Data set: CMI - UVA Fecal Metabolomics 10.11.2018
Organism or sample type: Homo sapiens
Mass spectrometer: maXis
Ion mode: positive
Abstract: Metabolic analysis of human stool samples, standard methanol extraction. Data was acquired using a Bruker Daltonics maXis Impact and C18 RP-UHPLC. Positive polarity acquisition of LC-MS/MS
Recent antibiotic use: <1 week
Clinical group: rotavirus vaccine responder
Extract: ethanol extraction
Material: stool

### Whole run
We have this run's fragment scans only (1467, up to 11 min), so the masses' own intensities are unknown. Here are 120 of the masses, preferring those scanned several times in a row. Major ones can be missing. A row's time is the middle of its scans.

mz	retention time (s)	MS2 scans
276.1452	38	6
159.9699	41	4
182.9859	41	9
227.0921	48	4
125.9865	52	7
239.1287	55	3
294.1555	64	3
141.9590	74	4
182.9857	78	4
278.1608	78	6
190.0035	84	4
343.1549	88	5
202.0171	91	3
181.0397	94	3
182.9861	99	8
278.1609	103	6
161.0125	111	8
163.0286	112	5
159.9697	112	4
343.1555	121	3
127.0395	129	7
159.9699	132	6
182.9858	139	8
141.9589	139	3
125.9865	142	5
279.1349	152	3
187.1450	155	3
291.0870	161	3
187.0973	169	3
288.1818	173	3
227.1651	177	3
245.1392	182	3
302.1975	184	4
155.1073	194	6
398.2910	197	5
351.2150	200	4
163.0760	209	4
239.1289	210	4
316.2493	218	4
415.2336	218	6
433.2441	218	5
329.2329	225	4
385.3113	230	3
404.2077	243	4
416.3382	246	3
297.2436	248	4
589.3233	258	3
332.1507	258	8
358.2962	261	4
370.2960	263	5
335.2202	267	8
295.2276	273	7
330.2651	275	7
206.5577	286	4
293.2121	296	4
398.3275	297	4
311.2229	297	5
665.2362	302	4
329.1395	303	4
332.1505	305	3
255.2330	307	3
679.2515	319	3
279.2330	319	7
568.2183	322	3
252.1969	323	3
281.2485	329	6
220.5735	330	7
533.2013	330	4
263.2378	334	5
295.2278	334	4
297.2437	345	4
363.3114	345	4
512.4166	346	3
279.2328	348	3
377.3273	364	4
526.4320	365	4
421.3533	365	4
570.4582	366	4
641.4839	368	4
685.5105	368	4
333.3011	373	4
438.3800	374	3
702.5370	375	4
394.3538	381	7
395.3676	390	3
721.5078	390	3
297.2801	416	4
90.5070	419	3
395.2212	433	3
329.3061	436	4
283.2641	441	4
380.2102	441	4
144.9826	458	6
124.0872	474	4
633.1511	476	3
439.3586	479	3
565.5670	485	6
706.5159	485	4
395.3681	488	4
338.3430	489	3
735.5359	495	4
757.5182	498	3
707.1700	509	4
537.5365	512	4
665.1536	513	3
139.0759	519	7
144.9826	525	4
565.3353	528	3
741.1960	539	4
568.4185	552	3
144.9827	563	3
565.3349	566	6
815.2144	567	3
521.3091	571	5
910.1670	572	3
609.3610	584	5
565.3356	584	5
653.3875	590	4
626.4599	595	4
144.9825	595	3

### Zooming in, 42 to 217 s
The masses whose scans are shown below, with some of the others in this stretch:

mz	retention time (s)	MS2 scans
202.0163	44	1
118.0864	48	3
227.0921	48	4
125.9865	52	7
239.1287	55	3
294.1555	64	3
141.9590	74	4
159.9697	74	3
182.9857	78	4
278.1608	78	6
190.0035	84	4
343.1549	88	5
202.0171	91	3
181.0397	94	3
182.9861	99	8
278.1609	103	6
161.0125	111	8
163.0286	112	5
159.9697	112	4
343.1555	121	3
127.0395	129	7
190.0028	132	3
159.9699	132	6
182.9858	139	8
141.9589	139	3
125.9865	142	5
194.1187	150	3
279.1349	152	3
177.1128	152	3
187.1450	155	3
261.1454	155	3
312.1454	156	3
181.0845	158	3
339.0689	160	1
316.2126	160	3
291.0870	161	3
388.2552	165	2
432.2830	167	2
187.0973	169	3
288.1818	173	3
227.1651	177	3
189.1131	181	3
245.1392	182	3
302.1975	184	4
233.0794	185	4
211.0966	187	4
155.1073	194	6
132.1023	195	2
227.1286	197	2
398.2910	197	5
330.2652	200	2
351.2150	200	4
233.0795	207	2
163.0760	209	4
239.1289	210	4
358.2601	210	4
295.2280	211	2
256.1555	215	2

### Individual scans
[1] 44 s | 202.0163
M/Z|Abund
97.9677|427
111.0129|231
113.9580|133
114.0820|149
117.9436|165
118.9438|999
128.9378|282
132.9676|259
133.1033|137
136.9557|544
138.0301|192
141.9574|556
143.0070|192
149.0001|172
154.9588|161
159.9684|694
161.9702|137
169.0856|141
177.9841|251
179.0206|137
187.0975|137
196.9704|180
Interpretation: Neutral losses: C3H6 to 159.9684. Low-mass fragments fit 138.0301 C5H4N3O2+.

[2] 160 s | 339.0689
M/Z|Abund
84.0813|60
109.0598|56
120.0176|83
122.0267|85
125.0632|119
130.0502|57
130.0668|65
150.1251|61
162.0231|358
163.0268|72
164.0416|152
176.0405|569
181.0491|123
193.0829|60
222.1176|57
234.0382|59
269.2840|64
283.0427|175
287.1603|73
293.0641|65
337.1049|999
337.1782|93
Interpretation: Low-mass fragments fit 130.0502 C5H8NO3+, 84.0813 C5H10N+.

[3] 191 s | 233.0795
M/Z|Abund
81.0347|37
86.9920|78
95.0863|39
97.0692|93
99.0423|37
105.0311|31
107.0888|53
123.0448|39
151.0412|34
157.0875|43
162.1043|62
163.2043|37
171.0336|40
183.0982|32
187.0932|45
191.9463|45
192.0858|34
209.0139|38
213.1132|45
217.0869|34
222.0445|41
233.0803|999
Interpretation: Low-mass fragments fit 123.0448 C7H7O2+, 95.0863 C7H11+.

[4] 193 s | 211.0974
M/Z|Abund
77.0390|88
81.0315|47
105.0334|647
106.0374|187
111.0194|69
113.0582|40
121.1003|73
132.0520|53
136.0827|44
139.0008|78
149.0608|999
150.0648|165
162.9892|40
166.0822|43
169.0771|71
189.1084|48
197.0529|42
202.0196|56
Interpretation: Likely 2-(2-Hydroxyethoxy)ethyl benzoate, O=C(OCCOCCO)c1ccccc1 (C11H14O4, [M+H]+). Class: Benzene and substituted derivatives. This scan alone may not settle the call.
Structure candidates for C11H14O4 [M+H]+, most likely first:
- 2-(2-Hydroxyethoxy)ethyl benzoate, O=C(OCCOCCO)c1ccccc1, p=77%
- other, p=23%
Annotated peaks:
- 149.0608 = C9H9O2+ (loss of C2H6O2)
- 105.0334 = C7H5O+ benzoyl
- 77.0390 = C6H5+ phenyl

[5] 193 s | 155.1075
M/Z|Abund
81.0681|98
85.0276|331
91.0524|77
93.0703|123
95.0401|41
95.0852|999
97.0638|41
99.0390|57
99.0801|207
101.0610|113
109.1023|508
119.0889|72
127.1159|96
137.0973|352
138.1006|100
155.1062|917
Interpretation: C9H15O2+; most likely C9H14O2 as [M+H]+. No structure assigned. This scan alone may not settle the call.
Annotated peaks:
- 155.1062 = precursor
- 137.0973 = C9H13O+ (loss of H2O)
- 109.1023 = C8H13+ (loss of CH2O2)
- 101.0610 = C5H9O2+ (loss of C4H6)
- 99.0801 = C6H11O+ (loss of C3H4O)
- 95.0852 = C7H11+ (loss of C2H4O2)
- 93.0703 = C7H9+ (loss of C2H6O2)

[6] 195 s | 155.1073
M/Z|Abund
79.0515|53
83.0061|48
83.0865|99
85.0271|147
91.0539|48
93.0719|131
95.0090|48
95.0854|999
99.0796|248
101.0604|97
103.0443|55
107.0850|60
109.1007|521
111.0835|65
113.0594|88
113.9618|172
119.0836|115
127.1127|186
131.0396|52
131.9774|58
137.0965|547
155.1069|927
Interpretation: C9H15O2+; most likely C9H14O2 as [M+H]+. No structure assigned. This scan alone may not settle the call.
Annotated peaks:
- 155.1069 = precursor
- 137.0965 = C9H13O+ (loss of H2O)
- 127.1127 = C8H15O+ (loss of CO)
- 113.0594 = C6H9O2+ (loss of C3H6)
- 109.1007 = C8H13+ (loss of CH2O2)
- 107.0850 = C8H11+ (loss of CH4O2)
- 101.0604 = C5H9O2+ (loss of C4H6)
- 95.0854 = C7H11+ (loss of C2H4O2)
- 91.0539 = C7H7+
- 83.0865 = C6H11+ (loss of C3H4O2)

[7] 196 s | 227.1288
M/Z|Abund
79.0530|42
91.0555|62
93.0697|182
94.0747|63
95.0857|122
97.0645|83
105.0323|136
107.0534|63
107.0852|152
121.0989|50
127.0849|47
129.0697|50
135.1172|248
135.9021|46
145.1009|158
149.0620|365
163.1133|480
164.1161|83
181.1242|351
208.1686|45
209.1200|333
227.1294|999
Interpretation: The ion is C12H19O4+. This scan alone may not settle the call.

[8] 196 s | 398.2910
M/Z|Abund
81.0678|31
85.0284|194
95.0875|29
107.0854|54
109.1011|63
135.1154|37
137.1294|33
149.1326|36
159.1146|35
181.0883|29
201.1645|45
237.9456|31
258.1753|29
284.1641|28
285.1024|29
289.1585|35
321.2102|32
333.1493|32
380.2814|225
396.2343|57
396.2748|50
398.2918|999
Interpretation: The ion is C22H40NO5+.

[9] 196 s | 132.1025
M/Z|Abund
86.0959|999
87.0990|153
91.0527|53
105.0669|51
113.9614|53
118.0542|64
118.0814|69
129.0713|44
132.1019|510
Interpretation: [M+H]+ of C6H13NO2; a weak lead is Leucine, CC(C)CC(N)C(=O)O or something close to it. Class: Carboxylic acids and derivatives. This scan alone may not settle the call.
Annotated peaks:
- 132.1019 = precursor
- 86.0959 = C5H12N+ (loss of CH2O2)

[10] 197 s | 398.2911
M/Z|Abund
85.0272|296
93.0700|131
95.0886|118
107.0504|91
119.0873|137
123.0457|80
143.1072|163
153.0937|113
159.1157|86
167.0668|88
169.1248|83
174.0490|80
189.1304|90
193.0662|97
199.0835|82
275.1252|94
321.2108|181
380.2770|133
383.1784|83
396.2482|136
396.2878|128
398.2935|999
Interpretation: Tentative composition C22H40NO5+.

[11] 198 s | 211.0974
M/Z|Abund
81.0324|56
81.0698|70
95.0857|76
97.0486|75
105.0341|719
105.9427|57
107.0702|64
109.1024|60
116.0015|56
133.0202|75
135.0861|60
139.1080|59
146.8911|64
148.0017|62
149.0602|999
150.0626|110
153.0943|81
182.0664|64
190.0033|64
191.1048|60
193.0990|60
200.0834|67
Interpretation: C11H15O4+; most likely C11H14O4 as [M+H]+. No structure assigned. Class: Benzene and substituted derivatives.
Structure candidates for C11H14O4 [M+H]+, most likely first:
- 2-(2-Hydroxyethoxy)ethyl benzoate, O=C(OCCOCCO)c1ccccc1, p=22%
- 2-(methoxymethoxy)ethyl benzoate, COCOCCOC(=O)c1ccccc1, p=5%
- other, p=73%
Annotated peaks:
- 149.0602 = C9H9O2+ (loss of C2H6O2)
- 109.1024 = C8H13+ (loss of C3H2O4)
- 107.0702 = C4H11O3+ (loss of C7H4O)
- 105.0341 = C7H5O+ (loss of C4H10O3)
- 95.0857 = C7H11+ (loss of C4H4O4)
- 81.0698 = C6H9+ (loss of C5H6O4)

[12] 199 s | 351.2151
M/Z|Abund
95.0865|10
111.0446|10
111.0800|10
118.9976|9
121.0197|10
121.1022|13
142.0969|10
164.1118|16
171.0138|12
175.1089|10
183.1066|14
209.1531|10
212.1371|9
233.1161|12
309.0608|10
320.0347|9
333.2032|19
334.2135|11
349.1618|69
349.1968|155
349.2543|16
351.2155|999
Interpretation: Tentative composition C18H32NaO5+. This scan alone may not settle the call.

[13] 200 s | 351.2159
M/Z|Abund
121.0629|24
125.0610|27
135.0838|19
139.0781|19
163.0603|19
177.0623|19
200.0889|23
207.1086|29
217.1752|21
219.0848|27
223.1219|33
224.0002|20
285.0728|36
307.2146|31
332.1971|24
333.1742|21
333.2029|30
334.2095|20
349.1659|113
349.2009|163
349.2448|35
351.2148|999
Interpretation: Tentative composition C18H32NaO5+. This scan alone may not settle the call.

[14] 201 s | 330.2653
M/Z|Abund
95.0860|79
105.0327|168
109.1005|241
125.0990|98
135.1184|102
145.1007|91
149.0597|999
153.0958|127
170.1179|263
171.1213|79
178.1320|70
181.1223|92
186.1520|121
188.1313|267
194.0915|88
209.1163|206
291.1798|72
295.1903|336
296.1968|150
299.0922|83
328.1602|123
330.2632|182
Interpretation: The ion is C18H36NO4+.

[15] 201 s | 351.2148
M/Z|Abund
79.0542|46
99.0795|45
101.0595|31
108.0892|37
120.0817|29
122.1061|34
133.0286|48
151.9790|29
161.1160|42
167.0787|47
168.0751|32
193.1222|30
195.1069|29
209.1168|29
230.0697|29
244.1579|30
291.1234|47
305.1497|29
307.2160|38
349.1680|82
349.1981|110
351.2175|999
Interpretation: Low-mass fragments fit 120.0817 C8H10N+, 79.0542 C6H7+.

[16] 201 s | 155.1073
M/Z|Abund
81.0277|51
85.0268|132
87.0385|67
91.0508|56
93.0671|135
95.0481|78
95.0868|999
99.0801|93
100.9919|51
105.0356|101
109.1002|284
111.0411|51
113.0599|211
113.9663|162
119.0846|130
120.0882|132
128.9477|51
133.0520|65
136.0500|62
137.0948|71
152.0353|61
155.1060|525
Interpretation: The ion is C9H15O2+.

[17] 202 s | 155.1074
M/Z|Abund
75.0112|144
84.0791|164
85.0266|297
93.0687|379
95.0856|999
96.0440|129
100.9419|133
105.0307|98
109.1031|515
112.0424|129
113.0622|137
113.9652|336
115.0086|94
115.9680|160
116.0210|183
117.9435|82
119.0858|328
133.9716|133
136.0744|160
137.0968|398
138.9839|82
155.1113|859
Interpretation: Neutral losses: H2O to 137.0968, 2 H2O to 119.0858, C2H4O2 to 95.0856. Low-mass fragments fit 137.0968 C9H13O+, 95.0856 C7H11+.

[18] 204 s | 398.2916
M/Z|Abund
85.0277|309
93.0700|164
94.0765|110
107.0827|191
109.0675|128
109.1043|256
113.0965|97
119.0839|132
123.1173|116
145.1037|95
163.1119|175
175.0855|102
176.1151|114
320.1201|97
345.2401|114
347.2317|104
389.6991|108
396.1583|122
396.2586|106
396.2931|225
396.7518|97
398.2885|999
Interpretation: Low-mass fragments fit 123.1173 C9H15+, 113.0965 C7H13O+, 93.0700 C7H9+.

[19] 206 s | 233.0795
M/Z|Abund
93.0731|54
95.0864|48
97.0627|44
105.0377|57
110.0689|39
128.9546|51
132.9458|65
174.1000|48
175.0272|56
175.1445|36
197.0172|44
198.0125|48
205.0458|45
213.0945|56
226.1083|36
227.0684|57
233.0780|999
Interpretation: Tentative composition C11H14NaO4+. This scan alone may not settle the call.

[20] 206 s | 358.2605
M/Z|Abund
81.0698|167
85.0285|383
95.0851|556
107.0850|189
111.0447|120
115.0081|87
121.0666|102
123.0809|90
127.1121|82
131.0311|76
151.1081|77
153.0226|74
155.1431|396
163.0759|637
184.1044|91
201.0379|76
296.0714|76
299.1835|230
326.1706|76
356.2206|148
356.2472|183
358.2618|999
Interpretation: Tentative composition C19H36NO5+.
Annotated peaks:
- 358.2618 = precursor
- 163.0759 = C10H11O2+
- 155.1431 = C10H19O+
- 127.1121 = C8H15O+
- 123.0809 = C8H11O+
- 111.0447 = C6H7O2+
- 107.0850 = C8H11+
- 95.0851 = C7H11+
- 85.0285 = C4H5O2+
- 81.0698 = C6H9+

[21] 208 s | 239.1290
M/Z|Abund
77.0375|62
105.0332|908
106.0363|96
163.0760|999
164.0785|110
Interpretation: C13H19O4+; most likely C13H18O4 as [M+H]+. No structure assigned. Class: Benzene and substituted derivatives. This scan alone may not settle the call.
Annotated peaks:
- 163.0760 = C10H11O2+ (loss of C3H8O2)
- 105.0332 = C7H5O+ (loss of C6H14O3)

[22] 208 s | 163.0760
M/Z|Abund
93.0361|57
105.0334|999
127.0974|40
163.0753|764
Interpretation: The ion is C10H11O2+. This scan alone may not settle the call.
Structure candidates for C10H10O2 [M+H]+, most likely first:
- Allyl benzoate, C=CCOC(=O)c1ccccc1, p=43%
- Benzoylacetone, CC(=O)CC(=O)c1ccccc1, p=16%
- other, p=41%
Annotated peaks:
- 163.0753 = precursor
- 105.0334 = C7H5O+ (loss of C3H6O)

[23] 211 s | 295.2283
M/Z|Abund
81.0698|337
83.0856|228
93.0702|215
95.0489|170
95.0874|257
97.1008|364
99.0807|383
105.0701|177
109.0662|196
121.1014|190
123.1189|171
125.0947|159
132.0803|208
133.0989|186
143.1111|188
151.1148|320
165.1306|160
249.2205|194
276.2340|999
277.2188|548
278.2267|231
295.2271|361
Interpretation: The ion is C18H31O3+.

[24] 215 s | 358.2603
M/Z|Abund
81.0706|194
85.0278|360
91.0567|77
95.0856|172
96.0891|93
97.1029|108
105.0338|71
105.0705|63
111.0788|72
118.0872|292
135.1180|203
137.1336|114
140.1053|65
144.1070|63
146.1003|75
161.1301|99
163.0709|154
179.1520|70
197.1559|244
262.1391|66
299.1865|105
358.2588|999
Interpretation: Tentative composition C19H36NO5+.

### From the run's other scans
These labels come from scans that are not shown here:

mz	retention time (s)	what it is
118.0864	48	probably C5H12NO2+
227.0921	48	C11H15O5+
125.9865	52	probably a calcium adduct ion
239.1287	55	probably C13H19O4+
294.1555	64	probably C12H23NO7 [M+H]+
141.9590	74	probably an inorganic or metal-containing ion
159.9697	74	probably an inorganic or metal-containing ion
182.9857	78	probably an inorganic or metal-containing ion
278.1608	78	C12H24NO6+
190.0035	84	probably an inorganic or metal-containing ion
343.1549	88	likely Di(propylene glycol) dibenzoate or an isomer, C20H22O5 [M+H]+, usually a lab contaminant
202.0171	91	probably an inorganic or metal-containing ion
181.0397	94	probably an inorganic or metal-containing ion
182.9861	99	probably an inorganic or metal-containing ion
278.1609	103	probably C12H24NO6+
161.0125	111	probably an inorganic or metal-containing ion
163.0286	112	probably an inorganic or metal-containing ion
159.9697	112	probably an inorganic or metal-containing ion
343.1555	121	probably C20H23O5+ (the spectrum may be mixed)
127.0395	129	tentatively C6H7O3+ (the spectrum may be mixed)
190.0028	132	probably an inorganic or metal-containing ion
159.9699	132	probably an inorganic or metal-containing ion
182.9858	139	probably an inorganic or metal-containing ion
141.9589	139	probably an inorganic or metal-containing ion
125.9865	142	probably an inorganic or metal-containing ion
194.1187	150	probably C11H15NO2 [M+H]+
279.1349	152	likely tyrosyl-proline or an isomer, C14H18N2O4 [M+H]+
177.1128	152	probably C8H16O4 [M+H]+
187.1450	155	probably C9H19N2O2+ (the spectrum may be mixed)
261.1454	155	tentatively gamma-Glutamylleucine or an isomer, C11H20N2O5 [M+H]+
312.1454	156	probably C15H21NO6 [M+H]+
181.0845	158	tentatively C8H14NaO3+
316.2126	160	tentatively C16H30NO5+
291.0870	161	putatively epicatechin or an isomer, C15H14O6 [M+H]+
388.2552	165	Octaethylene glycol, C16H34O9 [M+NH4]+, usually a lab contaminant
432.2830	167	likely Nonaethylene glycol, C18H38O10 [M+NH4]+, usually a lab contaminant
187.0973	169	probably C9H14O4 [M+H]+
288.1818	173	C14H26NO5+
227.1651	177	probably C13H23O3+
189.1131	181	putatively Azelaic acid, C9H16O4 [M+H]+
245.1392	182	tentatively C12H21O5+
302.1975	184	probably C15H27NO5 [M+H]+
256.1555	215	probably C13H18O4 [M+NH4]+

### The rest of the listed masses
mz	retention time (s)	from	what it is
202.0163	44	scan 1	unknown
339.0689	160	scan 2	unknown
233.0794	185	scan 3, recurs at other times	unknown (perhaps background, or a peak's tail)
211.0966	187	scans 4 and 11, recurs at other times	likely 2-(2-Hydroxyethoxy)ethyl benzoate, C11H14O4 [M+H]+, usually a lab contaminant (perhaps background, or a peak's tail)
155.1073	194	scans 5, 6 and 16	probably C9H14O2 [M+H]+
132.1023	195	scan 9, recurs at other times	tentatively Leucine or an isomer, C6H13NO2 [M+H]+ (perhaps background, or a peak's tail)
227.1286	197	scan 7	probably C12H19O4+
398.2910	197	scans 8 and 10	probably C22H40NO5+
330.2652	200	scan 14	probably C18H36NO4+
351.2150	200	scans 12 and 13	tentatively C18H32NaO5+
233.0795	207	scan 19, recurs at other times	tentatively C11H14NaO4+ (perhaps background, or a peak's tail)
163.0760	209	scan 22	probably C10H11O2+
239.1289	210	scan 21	probably C13H18O4 [M+H]+
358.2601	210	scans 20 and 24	tentatively C19H36NO5+
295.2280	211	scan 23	probably C18H31O3+